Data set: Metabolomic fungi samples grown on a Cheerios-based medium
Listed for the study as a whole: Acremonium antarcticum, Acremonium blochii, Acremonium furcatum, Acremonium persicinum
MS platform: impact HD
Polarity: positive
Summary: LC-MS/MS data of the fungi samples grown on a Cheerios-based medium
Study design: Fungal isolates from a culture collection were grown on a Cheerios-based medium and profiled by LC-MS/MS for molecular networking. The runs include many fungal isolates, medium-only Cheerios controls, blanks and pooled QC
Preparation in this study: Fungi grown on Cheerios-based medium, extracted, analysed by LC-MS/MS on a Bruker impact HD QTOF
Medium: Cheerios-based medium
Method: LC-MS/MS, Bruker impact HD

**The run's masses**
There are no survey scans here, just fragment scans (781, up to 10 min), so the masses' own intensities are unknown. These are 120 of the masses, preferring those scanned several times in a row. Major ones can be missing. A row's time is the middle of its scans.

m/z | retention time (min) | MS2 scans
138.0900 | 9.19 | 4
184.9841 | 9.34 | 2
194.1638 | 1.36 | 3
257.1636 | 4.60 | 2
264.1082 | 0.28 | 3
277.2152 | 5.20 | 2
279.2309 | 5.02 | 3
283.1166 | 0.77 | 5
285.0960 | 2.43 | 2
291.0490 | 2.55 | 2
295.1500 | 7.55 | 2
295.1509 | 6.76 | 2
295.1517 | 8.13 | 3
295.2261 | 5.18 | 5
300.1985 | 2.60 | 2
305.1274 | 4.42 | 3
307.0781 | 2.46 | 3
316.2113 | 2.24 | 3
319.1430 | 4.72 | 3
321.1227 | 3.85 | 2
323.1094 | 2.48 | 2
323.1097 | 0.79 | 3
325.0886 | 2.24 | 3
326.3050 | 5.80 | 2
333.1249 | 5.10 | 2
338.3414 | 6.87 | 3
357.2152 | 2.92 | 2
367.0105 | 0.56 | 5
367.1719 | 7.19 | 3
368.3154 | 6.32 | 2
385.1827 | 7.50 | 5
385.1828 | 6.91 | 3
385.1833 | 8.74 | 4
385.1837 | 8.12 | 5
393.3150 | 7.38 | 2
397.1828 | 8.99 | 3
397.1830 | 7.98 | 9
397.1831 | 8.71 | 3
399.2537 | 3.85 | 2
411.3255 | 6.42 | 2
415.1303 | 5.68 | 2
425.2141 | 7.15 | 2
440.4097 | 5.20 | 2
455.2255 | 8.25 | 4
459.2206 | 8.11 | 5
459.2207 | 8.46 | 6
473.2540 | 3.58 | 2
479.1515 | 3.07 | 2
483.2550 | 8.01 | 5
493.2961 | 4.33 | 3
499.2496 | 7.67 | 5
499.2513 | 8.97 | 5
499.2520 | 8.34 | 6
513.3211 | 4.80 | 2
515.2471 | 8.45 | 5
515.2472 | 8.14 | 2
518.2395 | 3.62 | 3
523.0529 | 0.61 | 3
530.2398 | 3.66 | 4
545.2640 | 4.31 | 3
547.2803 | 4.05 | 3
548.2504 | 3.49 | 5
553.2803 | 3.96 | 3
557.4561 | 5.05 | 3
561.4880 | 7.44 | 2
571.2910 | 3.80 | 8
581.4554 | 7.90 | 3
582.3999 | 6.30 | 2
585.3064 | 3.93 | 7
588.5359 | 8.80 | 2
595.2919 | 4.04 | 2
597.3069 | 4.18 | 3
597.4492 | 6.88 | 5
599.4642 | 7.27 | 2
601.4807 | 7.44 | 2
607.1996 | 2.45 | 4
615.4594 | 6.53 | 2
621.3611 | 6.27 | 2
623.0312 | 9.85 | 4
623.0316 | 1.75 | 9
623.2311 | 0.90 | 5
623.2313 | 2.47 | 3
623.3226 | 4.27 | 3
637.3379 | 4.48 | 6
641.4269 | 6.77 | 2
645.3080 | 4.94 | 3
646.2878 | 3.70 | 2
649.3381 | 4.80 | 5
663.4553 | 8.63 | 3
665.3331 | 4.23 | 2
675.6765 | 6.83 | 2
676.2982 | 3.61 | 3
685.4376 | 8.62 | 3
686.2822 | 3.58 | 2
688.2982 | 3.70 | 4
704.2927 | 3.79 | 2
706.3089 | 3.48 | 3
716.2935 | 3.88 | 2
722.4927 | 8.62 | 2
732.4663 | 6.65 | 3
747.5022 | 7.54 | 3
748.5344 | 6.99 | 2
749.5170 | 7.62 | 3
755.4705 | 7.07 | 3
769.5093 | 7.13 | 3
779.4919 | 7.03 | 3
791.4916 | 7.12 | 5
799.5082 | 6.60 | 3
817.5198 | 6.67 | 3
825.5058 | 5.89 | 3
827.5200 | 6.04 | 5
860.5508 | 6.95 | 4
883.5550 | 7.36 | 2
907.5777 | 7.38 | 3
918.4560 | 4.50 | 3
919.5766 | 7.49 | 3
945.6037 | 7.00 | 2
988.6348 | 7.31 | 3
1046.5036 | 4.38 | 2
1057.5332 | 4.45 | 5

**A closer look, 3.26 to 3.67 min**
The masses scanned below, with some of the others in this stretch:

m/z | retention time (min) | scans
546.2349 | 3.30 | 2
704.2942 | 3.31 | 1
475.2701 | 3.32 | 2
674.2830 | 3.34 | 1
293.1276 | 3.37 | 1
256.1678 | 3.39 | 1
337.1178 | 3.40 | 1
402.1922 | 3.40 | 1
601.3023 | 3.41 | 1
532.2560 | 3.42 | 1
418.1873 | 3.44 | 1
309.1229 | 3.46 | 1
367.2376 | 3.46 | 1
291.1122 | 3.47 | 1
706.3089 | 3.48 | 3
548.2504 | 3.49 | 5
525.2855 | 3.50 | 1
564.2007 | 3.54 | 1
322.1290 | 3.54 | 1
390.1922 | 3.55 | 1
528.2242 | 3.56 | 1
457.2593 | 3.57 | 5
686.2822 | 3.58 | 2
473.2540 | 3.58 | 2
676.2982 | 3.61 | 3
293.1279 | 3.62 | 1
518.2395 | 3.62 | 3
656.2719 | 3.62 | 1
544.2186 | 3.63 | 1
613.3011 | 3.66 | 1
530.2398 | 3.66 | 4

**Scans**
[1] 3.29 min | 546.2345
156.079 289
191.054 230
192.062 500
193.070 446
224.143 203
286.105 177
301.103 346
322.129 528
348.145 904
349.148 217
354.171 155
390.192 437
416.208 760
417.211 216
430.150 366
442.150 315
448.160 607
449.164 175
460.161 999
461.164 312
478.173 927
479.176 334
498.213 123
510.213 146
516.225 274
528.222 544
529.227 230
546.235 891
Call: Mass differences fit H2O to 528.222. By mass alone: 156.079 C11H10N+. Candidate ion formulas, none certain: C32H33N3NaO4+ 0.10. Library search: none.

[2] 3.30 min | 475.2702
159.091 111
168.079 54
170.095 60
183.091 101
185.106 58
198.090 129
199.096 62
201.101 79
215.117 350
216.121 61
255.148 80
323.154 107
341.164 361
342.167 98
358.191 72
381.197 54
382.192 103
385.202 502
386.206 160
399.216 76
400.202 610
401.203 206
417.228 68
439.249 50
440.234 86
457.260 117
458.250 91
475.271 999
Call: By mass alone: 170.095 C12H12N+. Formula: undetermined. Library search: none.

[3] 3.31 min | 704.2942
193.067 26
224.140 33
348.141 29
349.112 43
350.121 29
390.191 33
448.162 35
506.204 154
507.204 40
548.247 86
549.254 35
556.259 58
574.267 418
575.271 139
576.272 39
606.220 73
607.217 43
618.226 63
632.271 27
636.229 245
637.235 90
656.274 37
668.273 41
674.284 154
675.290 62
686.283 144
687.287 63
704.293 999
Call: Mass differences fit C5H8 to 636.229. Formula: undetermined. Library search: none.

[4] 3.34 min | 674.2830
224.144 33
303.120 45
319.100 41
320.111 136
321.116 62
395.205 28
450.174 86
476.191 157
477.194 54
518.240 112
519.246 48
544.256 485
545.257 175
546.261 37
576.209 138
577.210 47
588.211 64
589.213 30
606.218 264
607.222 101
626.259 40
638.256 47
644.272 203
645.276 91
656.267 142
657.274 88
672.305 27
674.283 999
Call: Mass differences fit H2O to 656.267, C5H8 to 606.218. Formula: undetermined. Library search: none.

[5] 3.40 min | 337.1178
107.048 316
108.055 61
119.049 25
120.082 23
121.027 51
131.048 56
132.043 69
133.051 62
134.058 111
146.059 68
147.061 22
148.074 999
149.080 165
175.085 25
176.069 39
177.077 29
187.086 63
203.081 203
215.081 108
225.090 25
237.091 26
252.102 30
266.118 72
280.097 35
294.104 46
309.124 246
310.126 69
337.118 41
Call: Tentative composition C19H17N2O4+.
Assigned peaks: 337.118 = C19H17N2O4+ precursor | 215.081 = C12H11N2O2+ | 203.081 = C11H11N2O2+ | 187.086 = C11H11N2O+ | 148.074 = C9H10NO+ | 146.059 = C9H8NO+ | 134.058 = C8H8NO+ | 132.043 = C8H6NO+ | 131.048 = C9H7O+ | 121.027 = C7H5O2+ | 107.048 = C7H7O+

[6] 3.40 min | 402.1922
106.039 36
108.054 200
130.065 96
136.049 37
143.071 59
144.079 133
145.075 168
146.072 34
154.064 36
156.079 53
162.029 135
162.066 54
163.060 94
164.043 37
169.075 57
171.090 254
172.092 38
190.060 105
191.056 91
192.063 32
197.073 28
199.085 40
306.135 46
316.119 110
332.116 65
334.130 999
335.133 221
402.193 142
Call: Likely formula C23H23N5O2 ([M+H]+, ion C23H24N5O2+).

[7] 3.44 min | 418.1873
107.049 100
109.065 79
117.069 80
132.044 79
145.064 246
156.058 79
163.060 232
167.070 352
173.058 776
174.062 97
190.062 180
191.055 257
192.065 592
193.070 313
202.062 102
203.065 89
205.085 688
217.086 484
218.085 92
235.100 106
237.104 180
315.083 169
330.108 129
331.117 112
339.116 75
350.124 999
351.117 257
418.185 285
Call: By mass alone: 167.070 C9H11O3+, 117.069 C9H9+. Formula: undetermined. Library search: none.

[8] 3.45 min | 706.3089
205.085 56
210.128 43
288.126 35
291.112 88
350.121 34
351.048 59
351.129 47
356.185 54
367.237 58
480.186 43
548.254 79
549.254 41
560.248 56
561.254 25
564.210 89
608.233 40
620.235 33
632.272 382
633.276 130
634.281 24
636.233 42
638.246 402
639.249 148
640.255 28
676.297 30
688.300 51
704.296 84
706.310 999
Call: Mass differences fit C6H10O4 to 560.248. Formula: undetermined. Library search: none.

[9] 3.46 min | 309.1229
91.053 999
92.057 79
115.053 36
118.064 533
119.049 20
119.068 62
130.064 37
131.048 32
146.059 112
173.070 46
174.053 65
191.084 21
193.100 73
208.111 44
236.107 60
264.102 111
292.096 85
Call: Composition C18H17N2O3+; not identified further.
Assigned peaks: 208.111 = C15H14N+ | 193.100 = C15H13+ | 174.053 = C10H8NO2+ | 173.070 = C10H9N2O+ | 146.059 = C9H8NO+ | 118.064 = C8H8N+ | 91.053 = C7H7+

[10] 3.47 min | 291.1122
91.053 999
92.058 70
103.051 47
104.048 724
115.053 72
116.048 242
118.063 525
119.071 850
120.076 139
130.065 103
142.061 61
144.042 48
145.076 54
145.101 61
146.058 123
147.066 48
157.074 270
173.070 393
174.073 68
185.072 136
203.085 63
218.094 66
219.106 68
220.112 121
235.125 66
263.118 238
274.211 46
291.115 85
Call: Tentative composition C18H15N2O2+. May be an in-source fragment.
Assigned peaks: 218.094 = C16H12N+ (loss of C2H3NO2) | 173.070 = C10H9N2O+ | 157.074 = C10H9N2+ | 146.058 = C9H8NO+ | 144.042 = C9H6NO+ | 118.063 = C8H8N+ | 116.048 = C8H6N+ | 115.053 = C9H7+ | 104.048 = C7H6N+ | 91.053 = C7H7+

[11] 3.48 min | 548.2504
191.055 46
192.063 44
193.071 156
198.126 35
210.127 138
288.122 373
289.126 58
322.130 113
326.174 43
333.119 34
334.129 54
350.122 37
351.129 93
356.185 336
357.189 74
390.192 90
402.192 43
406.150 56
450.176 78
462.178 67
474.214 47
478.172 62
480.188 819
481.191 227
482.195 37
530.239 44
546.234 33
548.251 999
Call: Precursor ion composition C27H31FN9O3+; no structure assigned.
Assigned peaks: 548.251 = C27H31FN9O3+ precursor | 530.239 = C27H29FN9O2+ (loss of H2O) | 478.172 = C22H21FN9O3+ (loss of C5H10) | 350.122 = C18H16N5O3+ | 334.129 = C15H17FN5O3+

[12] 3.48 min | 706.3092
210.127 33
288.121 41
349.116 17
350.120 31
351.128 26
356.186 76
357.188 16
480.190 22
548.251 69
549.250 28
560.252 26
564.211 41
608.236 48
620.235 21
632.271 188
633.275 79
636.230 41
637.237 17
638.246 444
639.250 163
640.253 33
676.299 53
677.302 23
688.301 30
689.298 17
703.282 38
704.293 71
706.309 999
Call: Formula C39H40FN7O5 ([M+H]+), rings plus double bonds: 23. No structure assigned.
Assigned peaks: 706.309 = C39H41FN7O5+ precursor | 688.301 = C39H39FN7O4+ (loss of H2O) | 676.299 = C38H39FN7O4+ (loss of CH2O) | 638.246 = C34H33FN7O5+ (loss of C5H8) | 636.230 = C34H31FN7O5+ (loss of C5H10) | 620.235 = C34H31FN7O4+ (loss of C5H10O) | 560.252 = C33H31FN7O+ | 356.186 = C19H23FN5O+ | 210.127 = C12H17FNO+

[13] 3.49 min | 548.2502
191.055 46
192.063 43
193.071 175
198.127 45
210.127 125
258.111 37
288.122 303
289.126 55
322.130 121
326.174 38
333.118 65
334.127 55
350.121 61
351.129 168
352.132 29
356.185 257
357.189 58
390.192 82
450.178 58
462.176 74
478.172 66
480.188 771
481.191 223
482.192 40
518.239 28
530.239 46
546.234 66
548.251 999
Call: Level 4: C27H31FN9O3+.
Assigned peaks: 548.251 = C27H31FN9O3+ precursor | 530.239 = C27H29FN9O2+ (loss of H2O) | 480.188 = C22H23FN9O3+ (loss of C5H8) | 478.172 = C22H21FN9O3+ (loss of C5H10) | 462.176 = C22H21FN9O2+ (loss of C5H10O) | 390.192 = C19H25FN5O3+ | 350.121 = C18H16N5O3+ | 326.174 = C18H21FN5+ | 258.111 = C13H13FN5+

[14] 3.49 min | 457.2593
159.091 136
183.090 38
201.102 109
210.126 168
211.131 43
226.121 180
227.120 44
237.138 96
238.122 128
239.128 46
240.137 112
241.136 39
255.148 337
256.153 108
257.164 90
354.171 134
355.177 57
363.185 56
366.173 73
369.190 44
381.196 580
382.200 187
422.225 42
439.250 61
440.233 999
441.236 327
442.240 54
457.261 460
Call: By mass alone: 159.091 C10H11N2+. Candidate ion formulas, none certain: C27H38ClN2O2+ 0.21. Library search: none.

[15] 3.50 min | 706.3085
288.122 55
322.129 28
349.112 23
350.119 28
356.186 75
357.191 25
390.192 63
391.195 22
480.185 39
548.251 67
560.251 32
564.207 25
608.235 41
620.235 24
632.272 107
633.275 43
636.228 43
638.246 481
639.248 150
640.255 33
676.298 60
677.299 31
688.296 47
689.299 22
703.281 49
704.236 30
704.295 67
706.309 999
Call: Formula only (level 4): C40H38F3N7O2, [M+H]+.
Assigned peaks: 706.309 = C40H39F3N7O2+ precursor | 688.296 = C40H37F3N7O+ (loss of H2O) | 676.298 = C39H37F3N7O+ (loss of CH2O) | 636.228 = C35H29F3N7O2+ (loss of C5H10) | 632.272 = C37H33F3N7+ (loss of C3H6O2) | 620.235 = C35H29F3N7O+ (loss of C5H10O) | 608.235 = C34H29F3N7O+ (loss of C6H10O) | 322.129 = C22H16N3+

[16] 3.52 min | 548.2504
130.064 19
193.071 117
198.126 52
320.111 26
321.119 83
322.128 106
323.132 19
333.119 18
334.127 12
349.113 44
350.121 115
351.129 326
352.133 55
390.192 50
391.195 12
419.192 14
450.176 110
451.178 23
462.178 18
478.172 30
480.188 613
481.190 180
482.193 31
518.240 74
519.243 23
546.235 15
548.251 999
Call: Formula only (level 4): ion C27H31FN9O3+; adduct uncertain.
Assigned peaks: 548.251 = C27H31FN9O3+ precursor | 518.240 = C26H29FN9O2+ (loss of CH2O) | 480.188 = C22H23FN9O3+ (loss of C5H8) | 478.172 = C22H21FN9O3+ (loss of C5H10) | 350.121 = C18H16N5O3+

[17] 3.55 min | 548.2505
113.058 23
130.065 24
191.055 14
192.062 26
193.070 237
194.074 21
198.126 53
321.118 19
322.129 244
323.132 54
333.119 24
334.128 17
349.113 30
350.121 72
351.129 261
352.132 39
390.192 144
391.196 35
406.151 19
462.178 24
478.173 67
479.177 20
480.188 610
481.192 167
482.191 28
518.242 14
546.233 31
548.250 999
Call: Level 4: C27H31FN9O3+.
Assigned peaks: 548.250 = C27H31FN9O3+ precursor | 478.173 = C22H21FN9O3+ (loss of C5H10) | 350.121 = C18H16N5O3+ | 322.129 = C14H17FN5O3+

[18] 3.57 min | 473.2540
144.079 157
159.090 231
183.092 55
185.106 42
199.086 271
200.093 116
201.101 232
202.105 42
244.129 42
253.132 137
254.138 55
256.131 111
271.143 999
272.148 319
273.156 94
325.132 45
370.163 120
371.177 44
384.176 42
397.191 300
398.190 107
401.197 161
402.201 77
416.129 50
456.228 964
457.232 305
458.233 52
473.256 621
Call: By mass alone: 159.090 C10H11N2+, 144.079 C10H10N+. Candidate ion formulas, none certain: C27H38ClN2O3+ 0.09. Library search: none.

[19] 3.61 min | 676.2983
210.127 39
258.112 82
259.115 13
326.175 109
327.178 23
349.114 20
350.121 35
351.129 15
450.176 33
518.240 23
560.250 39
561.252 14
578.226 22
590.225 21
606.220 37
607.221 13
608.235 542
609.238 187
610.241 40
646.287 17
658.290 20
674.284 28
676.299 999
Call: Candidate ion formulas, none certain: C40H42N3O7+ 0.10. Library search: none.

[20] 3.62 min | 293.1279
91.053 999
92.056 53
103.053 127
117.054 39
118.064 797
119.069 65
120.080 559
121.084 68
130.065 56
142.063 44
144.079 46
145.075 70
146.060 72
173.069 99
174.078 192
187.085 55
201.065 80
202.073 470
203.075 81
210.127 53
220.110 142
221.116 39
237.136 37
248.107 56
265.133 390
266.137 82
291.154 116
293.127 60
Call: [M+H]+ of C18H16N2O2; best candidate, uncertain: 3-benzyl-6-(phenylmethylidene)piperazine-2,5-dione, O=C1NC(Cc2ccccc2)C(=O)NC1=Cc1ccccc1.
Assigned peaks: 293.127 = C18H17N2O2+ precursor | 220.110 = C16H14N+ (loss of C2H3NO2) | 202.073 = C11H10N2O2+• | 201.065 = C11H9N2O2+ (loss of C7H8) | 187.085 = C11H11N2O+ | 174.078 = C10H10N2O+• | 173.069 = C10H9N2O+ | 145.075 = C9H9N2+ | 144.079 = C10H10N+ | 142.063 = C10H8N+ | 130.065 = C9H8N+ | 120.080 = C8H10N+ | 118.064 = C8H8N+ | 103.053 = C8H7+ | 91.053 = C7H7+
Chance of each structure for C18H16N2O2 [M+H]+: 3-benzyl-6-(phenylmethylidene)piperazine-2,5-dione, O=C1NC(Cc2ccccc2)C(=O)NC1=Cc1ccccc1 (56%) | not listed (44%)

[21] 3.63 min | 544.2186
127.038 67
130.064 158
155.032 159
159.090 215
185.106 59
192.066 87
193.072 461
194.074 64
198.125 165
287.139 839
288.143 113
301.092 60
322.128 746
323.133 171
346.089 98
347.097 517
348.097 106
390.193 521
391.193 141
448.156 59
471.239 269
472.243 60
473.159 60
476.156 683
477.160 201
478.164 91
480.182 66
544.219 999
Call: By mass alone: 159.090 C10H11N2+, 130.064 C9H8N+. Candidate ion formulas, none certain: C29H30N5O6+ 0.08. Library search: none.

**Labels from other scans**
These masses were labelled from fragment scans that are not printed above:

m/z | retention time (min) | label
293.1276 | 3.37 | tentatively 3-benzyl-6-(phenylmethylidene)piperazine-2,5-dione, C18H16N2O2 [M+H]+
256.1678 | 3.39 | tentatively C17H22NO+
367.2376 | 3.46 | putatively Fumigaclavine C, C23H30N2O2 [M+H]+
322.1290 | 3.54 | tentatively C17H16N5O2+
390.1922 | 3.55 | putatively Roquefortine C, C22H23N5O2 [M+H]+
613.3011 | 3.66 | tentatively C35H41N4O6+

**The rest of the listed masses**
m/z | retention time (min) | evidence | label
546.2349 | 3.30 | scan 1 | unassigned
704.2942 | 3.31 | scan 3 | unassigned
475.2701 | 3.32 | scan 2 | unassigned
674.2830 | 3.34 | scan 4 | unassigned
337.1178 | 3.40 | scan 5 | tentatively C19H17N2O4+
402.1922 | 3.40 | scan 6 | probably C23H23N5O2 [M+H]+
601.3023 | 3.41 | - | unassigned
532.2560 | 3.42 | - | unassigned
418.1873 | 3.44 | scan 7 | unassigned
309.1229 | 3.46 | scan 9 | C18H17N2O3+
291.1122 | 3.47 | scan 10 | tentatively C18H15N2O2+
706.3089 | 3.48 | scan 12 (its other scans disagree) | probably C39H40FN7O5 [M+H]+
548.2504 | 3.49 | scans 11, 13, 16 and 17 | C27H31FN9O3+
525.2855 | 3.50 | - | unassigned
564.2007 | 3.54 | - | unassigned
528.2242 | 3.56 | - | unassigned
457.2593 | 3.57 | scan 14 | unassigned
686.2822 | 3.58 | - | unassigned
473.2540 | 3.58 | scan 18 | unassigned
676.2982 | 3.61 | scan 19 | unassigned
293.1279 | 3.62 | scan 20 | tentatively 3-benzyl-6-(phenylmethylidene)piperazine-2,5-dione, C18H16N2O2 [M+H]+
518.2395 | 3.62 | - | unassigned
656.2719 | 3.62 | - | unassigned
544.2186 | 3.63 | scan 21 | unassigned
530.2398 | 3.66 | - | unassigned